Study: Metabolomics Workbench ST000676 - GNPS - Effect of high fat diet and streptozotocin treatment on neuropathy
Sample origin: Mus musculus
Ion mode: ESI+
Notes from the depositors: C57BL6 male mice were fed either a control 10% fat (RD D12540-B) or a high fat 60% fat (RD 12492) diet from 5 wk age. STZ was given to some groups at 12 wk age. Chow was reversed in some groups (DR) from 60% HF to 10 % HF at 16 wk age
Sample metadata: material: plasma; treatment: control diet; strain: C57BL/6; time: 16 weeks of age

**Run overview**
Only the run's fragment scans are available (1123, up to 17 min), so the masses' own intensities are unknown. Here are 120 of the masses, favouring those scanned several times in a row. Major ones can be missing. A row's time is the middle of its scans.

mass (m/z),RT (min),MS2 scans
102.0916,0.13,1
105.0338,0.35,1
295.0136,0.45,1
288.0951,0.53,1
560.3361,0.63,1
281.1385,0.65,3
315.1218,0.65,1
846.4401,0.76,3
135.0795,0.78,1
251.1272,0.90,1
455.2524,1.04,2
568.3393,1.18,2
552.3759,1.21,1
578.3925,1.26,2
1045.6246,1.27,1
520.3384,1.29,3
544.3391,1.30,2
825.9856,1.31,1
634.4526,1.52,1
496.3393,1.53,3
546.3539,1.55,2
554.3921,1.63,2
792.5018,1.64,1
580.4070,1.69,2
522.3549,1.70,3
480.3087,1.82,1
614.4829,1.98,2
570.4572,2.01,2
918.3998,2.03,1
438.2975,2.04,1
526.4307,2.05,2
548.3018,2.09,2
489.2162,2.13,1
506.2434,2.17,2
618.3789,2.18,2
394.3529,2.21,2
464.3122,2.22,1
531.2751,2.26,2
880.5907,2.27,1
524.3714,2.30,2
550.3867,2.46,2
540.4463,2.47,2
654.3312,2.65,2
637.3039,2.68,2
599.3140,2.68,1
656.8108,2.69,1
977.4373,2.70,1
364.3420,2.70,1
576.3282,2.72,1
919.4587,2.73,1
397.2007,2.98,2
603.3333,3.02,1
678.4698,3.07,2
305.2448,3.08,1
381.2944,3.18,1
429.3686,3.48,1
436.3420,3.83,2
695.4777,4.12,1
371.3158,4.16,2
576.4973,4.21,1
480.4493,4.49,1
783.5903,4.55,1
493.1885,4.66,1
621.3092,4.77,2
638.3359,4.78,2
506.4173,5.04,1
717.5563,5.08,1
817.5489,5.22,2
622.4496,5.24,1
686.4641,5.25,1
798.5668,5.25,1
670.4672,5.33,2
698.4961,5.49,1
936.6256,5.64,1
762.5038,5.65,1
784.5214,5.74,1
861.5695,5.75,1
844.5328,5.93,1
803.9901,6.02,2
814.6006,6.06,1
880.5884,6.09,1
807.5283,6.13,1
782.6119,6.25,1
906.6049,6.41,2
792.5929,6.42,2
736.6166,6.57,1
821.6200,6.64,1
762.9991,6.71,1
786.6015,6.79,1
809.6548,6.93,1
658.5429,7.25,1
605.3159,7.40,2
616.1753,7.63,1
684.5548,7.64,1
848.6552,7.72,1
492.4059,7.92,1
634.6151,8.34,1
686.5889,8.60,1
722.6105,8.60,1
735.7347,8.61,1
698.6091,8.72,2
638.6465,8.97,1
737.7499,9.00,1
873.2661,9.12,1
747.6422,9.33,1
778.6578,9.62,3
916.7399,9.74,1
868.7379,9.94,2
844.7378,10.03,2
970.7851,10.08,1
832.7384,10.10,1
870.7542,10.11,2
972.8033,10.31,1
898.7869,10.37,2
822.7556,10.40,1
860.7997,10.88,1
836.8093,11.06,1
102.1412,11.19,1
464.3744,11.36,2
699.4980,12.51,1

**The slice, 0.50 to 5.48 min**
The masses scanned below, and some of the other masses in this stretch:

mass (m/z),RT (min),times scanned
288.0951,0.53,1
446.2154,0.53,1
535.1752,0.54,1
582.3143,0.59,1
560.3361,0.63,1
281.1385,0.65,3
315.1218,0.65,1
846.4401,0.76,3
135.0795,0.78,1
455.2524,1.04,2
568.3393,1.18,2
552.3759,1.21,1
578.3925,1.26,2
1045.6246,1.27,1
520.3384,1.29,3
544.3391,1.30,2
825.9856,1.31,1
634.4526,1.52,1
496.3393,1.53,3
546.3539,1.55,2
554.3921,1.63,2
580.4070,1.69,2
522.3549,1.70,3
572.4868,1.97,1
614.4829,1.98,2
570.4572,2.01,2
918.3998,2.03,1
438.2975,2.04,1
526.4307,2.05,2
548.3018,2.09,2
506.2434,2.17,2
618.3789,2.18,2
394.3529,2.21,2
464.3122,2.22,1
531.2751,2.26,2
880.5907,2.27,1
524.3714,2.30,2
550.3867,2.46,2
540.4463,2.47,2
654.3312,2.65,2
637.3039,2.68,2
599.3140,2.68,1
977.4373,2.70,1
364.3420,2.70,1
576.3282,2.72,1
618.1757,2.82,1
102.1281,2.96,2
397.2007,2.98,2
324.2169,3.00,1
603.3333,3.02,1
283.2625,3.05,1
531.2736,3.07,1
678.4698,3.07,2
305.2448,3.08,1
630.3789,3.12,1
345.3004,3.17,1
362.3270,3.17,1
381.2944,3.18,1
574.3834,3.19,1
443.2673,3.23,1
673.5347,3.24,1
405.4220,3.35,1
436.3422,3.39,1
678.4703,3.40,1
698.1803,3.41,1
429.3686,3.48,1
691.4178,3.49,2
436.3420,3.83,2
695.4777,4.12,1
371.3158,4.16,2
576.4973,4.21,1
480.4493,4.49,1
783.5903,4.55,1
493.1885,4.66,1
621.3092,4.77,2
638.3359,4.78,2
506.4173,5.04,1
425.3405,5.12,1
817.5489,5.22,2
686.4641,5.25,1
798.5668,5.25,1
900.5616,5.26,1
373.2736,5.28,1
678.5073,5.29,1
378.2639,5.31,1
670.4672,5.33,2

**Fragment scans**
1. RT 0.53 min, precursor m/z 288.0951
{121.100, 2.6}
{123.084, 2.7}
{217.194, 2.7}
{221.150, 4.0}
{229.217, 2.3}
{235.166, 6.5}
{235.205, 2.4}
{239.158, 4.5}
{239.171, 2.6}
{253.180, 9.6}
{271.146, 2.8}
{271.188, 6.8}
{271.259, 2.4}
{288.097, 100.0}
No annotation.

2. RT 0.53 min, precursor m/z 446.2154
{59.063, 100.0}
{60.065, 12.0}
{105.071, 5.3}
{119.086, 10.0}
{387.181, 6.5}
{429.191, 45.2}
Precursor loses NH3 to 429.191. Small ions: 119.086 C9H11+.

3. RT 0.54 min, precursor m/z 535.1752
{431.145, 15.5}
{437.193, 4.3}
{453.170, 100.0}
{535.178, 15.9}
Formula candidates: C25H31N2O9S+ 0.11.

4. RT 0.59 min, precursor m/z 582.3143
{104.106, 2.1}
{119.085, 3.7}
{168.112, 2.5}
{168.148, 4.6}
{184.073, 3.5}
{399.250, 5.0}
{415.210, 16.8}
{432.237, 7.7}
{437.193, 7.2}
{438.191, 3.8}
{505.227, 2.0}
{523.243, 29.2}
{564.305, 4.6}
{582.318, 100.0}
Precursor loses H2O to 564.305, C3H9N to 523.243. Small ions: 104.106 C5H14NO+. Formula candidates: C30H45N3NaO7+ 0.17.

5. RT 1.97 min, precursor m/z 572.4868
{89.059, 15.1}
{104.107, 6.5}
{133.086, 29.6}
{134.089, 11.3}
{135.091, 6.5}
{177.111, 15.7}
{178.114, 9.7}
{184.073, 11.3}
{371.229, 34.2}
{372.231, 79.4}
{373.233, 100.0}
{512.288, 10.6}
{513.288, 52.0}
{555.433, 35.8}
Small ions: 104.107 C5H14NO+, 89.059 C4H9O2+.

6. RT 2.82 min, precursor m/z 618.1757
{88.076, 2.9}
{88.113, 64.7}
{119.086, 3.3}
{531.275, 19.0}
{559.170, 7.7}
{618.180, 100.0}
Small ions: 119.086 C9H11+, 88.113 C5H14N+.

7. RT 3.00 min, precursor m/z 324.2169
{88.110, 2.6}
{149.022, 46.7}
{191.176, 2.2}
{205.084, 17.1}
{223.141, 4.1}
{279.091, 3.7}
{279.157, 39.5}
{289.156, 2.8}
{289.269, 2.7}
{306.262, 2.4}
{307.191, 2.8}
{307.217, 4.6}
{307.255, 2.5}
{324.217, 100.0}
Best ion formula, uncertain: C18H30NO4+. The call may need more than this one scan.

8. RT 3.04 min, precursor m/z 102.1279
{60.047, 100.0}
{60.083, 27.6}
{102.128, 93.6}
Best ion formula, uncertain: C6H16N+.

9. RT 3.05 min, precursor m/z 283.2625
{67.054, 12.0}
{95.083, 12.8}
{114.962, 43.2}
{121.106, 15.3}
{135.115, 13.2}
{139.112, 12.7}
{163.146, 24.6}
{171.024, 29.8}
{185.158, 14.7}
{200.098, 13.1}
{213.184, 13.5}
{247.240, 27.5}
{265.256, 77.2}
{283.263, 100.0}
Composition C18H35O2+; not identified further.

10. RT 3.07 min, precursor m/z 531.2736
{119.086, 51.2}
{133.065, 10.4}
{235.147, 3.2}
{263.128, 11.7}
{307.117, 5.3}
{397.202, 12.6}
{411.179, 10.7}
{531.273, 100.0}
Small ions: 119.086 C9H11+. Formula candidates: C33H39O6+ 0.36.

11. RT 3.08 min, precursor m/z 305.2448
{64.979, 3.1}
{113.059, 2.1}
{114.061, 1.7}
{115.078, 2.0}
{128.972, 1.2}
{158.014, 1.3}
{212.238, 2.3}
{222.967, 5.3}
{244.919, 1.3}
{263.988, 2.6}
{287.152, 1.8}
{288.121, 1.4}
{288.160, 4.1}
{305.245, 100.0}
Composition C18H34NaO2+; not identified further. This ion alone may not settle the call.

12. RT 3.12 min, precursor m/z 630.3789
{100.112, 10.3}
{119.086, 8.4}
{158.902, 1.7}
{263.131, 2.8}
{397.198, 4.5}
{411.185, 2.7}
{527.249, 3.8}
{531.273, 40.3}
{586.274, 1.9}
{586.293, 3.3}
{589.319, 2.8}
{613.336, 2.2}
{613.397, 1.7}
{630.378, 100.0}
Small ions: 119.086 C9H11+, 100.112 C6H14N+. Formula candidates: C39H52NO6+ 0.18.

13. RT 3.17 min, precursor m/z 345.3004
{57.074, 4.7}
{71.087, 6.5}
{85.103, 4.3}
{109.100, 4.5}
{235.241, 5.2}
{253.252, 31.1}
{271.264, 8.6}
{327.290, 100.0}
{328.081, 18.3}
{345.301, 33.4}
Tentatively the lipid MG 17:0 (C20H40O4, [M+H]+).
Peak formulas, by exact mass:
- 109.100 = C8H13+
- 235.241 = C17H31+
- 253.252 = C17H33O+ loss of C3H8O3
- 271.264 = C17H35O2+ loss of C3H6O2
- 327.290 = C20H39O3+ loss of H2O
- 345.301 = C20H41O4+ precursor

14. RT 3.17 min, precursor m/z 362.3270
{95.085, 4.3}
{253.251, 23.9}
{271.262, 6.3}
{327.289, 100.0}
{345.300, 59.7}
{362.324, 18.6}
Comes out with scan 13, and together they fit one molecule, C20H40O4, as [M+H]+ there and [M+NH4]+ here. Probably MG 17:0, C20H40O4, as [M+NH4]+.
Peak formulas, by exact mass:
- 95.085 = C7H11+
- 253.251 = C17H33O+
- 271.262 = C17H35O2+ loss of C3H9NO2
- 327.289 = C20H39O3+ loss of H2O + NH3
- 345.300 = C20H41O4+ loss of NH3
- 362.324 = C20H44NO4+ precursor

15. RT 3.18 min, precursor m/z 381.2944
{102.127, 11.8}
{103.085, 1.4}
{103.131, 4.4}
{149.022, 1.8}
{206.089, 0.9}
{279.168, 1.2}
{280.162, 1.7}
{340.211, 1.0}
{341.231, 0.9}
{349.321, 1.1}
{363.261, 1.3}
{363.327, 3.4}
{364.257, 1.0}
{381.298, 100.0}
Small ions: 103.085 C4H11N2O+, 102.127 C6H16N+.

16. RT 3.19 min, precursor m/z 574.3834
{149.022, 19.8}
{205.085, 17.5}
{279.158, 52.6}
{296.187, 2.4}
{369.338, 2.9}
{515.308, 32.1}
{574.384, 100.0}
Ion C28H58NNaO7P+, likely [M+Na]+ of C28H58NO7P; structure open. Likely class: Glycerophospholipids.
Peak formulas, by exact mass:
- 149.022 = C8H5O3+
- 296.187 = C16H26NO4+
- 515.308 = C25H49NaO7P+ loss of C3H9N
- 574.384 = C28H58NNaO7P+ precursor

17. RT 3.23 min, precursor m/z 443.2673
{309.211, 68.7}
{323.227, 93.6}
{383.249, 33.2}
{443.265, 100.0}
Formula candidates: C29H35N2O2+ 0.10.

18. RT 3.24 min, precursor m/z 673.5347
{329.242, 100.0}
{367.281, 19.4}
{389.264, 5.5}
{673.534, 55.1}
Formula candidates: C37H73N2O8+ 0.15.

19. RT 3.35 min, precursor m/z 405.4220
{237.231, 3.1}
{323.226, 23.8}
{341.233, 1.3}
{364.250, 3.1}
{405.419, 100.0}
Best ion formula, uncertain: C27H53N2+.

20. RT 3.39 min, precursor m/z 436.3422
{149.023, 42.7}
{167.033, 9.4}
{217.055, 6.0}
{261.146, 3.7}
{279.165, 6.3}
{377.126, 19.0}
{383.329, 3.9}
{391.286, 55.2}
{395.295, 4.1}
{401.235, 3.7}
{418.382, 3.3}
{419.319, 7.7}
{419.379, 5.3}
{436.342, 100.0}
Best ion formula, uncertain: C26H46NO4+. The call may need more than this one scan.
Peak formulas, by exact mass:
- 149.023 = C8H5O3+
- 167.033 = C8H7O4+
- 391.286 = C24H39O4+ loss of C2H7N
- 436.342 = C26H46NO4+ precursor

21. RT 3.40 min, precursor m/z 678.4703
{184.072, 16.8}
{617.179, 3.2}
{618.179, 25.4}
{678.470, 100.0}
Best ion formula, uncertain: C35H69NO9P+.

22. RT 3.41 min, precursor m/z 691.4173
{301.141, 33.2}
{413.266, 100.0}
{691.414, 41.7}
Best ion formula, uncertain: C40H60NaO8+.
Peak formulas, by exact mass:
- 301.141 = C16H22NaO4+
- 691.414 = C40H60NaO8+ precursor

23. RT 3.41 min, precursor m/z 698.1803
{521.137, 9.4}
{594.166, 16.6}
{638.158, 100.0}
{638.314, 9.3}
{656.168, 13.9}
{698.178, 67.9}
Precursor loses C2H2O to 656.168, C2H4O2 to 638.158.

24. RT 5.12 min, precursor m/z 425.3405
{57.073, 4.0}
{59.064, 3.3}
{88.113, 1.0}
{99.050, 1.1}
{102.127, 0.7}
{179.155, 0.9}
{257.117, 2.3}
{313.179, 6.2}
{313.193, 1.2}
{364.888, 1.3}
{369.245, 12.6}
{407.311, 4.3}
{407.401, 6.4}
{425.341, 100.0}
Small ions: 102.127 C6H16N+, 88.113 C5H14N+.

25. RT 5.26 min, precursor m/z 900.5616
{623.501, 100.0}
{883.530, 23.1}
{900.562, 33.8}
Ion C47H83NO13P+, likely [M+NH4]+ of C47H79O13P; structure open. Likely class: Glycerophospholipids.
Peak formulas, by exact mass:
- 883.530 = C47H80O13P+ loss of NH3
- 900.562 = C47H83NO13P+ precursor

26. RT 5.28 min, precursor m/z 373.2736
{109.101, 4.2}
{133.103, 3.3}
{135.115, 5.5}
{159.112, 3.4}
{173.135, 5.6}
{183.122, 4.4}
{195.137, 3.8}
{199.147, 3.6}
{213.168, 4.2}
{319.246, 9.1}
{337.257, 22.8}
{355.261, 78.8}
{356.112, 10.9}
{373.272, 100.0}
Ion C24H37O3+, likely [M+H]+ of C24H36O3; structure open. Likely class: Steroids and steroid derivatives.
Peak formulas, by exact mass:
- 109.101 = C8H13+
- 135.115 = C10H15+
- 195.137 = C12H19O2+ loss of C12H18O
- 199.147 = C15H19+ loss of C9H18O3
- 355.261 = C24H35O2+ loss of H2O
- 373.272 = C24H37O3+ precursor

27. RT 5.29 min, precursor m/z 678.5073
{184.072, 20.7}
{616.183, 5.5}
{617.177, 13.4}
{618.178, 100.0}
Composition C36H73NO8P+; not identified further.

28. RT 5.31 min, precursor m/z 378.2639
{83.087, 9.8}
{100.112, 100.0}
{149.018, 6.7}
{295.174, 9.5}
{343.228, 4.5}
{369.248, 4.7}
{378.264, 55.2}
Small ions: 100.112 C6H14N+, 83.087 C6H11+.

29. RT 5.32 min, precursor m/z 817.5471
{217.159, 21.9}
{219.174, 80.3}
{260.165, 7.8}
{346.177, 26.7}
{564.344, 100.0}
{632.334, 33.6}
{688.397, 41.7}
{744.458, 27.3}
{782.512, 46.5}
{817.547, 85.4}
Ion C48H73N4O7+, likely [M+NH4]+ of C48H69N3O7; structure open. Likely class: Benzene and substituted derivatives.
Peak formulas, by exact mass:
- 217.159 = C15H21O+
- 219.174 = C15H23O+
- 260.165 = C16H22NO2+
- 346.177 = C18H24N3O4+
- 564.344 = C33H46N3O5+
- 632.334 = C36H46N3O7+ loss of C12H27N
- 688.397 = C40H54N3O7+ loss of C8H19N
- 744.458 = C44H62N3O7+ loss of C4H11N
- 782.512 = C48H68N3O6+ loss of H2O + NH3
- 817.547 = C48H73N4O7+ precursor
Chance of each structure for C48H69N3O7 [M+NH4]+:
- CC(C)(C)c1cc(Cn2c(=O)n(Cc3cc(C(C)(C)C)c(O)c(C(C)(C)C)c3)c(=O)n(C(O)c3cc(C(C)(C)C)c(O)c(C(C)(C)C)c3)c2=O)cc(C(C)(C)C)c1O (in silico): 0.12
- CC(C)(C)c1cc(Cn2c(=O)n(Cc3cc(C(C)(C)C)c(O)c(C(C)(C)C)c3)c(=O)n(Cc3cc(C(C)(C)C)c(O)c(C(C)(C)CO)c3)c2=O)cc(C(C)(C)C)c1O (in silico): 0.04
- none of these: 0.84

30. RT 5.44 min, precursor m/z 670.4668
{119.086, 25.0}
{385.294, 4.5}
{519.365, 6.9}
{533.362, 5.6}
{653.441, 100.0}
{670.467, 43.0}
Ion C40H64NO7+, likely [M+NH4]+ of C40H60O7; structure open.
Peak formulas, by exact mass:
- 119.086 = C9H11+
- 385.294 = C22H41O5+
- 519.365 = C31H51O6+ loss of C9H13NO
- 653.441 = C40H61O7+ loss of NH3
- 670.467 = C40H64NO7+ precursor

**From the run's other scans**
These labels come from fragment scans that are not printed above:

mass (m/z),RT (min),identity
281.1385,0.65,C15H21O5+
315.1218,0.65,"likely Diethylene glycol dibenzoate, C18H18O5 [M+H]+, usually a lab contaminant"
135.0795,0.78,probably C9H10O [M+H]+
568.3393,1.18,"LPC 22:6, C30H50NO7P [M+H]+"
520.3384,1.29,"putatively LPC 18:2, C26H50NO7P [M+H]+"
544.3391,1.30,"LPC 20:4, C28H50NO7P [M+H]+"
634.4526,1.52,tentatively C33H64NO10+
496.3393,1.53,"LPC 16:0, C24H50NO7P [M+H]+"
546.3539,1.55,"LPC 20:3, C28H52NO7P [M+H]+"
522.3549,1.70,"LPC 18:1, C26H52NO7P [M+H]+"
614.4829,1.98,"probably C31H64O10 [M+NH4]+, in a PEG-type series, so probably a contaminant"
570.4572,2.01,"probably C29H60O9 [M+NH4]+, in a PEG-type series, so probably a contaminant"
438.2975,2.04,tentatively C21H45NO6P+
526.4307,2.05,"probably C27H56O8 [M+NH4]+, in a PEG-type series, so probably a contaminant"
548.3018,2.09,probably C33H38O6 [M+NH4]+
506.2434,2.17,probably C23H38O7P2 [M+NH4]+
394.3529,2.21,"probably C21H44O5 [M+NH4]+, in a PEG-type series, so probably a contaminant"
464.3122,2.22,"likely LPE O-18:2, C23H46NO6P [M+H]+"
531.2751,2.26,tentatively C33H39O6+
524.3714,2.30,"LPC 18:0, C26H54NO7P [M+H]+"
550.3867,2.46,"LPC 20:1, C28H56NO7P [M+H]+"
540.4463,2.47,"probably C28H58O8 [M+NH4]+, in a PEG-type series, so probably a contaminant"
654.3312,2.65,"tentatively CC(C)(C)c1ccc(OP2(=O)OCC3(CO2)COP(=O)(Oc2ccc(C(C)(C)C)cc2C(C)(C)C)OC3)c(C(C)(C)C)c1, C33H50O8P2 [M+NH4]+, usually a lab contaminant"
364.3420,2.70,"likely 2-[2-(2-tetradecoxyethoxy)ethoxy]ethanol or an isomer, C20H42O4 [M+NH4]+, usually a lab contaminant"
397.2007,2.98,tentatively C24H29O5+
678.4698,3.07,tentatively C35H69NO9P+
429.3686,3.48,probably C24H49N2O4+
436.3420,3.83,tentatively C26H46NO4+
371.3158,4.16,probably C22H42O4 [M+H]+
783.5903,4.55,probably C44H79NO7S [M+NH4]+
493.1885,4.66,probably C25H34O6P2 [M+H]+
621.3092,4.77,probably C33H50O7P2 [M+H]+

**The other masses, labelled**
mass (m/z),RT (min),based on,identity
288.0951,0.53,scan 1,unassigned
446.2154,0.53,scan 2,unassigned
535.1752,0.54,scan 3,unassigned
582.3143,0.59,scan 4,unassigned
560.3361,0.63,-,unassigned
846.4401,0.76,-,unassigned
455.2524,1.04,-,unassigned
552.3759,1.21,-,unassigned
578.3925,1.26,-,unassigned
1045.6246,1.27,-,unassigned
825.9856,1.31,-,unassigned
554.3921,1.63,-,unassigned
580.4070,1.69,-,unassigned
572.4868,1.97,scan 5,unassigned
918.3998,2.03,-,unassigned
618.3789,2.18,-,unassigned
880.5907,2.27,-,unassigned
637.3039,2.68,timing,"probably [M+H]+ of the molecule that gives 654.3312 (C33H50O8P2), usually a lab contaminant"
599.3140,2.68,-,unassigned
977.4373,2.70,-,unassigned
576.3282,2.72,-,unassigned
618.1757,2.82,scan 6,unassigned
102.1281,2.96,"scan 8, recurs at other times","tentatively C6H16N+ (perhaps background, or a peak's tail)"
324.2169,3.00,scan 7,tentatively C18H30NO4+
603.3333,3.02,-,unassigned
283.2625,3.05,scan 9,probably C18H35O2+
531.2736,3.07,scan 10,unassigned
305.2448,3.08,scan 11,probably C18H34NaO2+
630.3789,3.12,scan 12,unassigned
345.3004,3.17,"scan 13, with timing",probably [M+H]+ of the molecule that gives 362.3270 (likely MG 17:0)
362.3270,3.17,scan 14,"likely MG 17:0, C20H40O4 [M+NH4]+"
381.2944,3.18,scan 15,unassigned
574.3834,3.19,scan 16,probably C28H58NO7P [M+Na]+
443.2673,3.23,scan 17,unassigned
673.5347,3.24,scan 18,unassigned
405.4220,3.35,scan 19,tentatively C27H53N2+
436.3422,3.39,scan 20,tentatively C26H46NO4+
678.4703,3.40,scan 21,tentatively C35H69NO9P+
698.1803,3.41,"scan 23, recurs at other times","unassigned (perhaps background, or a peak's tail)"
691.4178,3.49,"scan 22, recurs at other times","tentatively C40H60NaO8+ (perhaps background, or a peak's tail)"
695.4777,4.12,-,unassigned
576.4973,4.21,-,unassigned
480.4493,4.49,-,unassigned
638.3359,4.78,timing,probably [M+NH4]+ of the molecule that gives 621.3092 (C33H50O7P2)
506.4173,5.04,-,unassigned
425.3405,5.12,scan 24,unassigned
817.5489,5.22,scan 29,probably C48H69N3O7 [M+NH4]+
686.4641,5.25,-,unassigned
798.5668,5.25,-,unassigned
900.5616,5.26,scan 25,probably C47H79O13P [M+NH4]+
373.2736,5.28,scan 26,probably C24H36O3 [M+H]+
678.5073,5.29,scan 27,probably C36H73NO8P+
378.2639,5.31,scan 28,unassigned
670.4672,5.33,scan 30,probably C40H60O7 [M+NH4]+

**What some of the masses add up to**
- At 2.65 min, 2 masses probably come from one molecule, tentatively CC(C)(C)c1ccc(OP2(=O)OCC3(CO2)COP(=O)(Oc2ccc(C(C)(C)C)cc2C(C)(C)C)OC3)c(C(C)(C)C)c1 (C33H50O8P2), usually a lab contaminant: 654.3312 [M+NH4]+ and 637.3039 [M+H]+.
- At 3.17 min, 2 masses probably come from one molecule, likely MG 17:0 (C20H40O4): 362.3270 [M+NH4]+ and 345.3004 [M+H]+.
- At 4.77 min, 2 masses probably come from one molecule, C33H50O7P2: 621.3092 [M+H]+ and 638.3359 [M+NH4]+.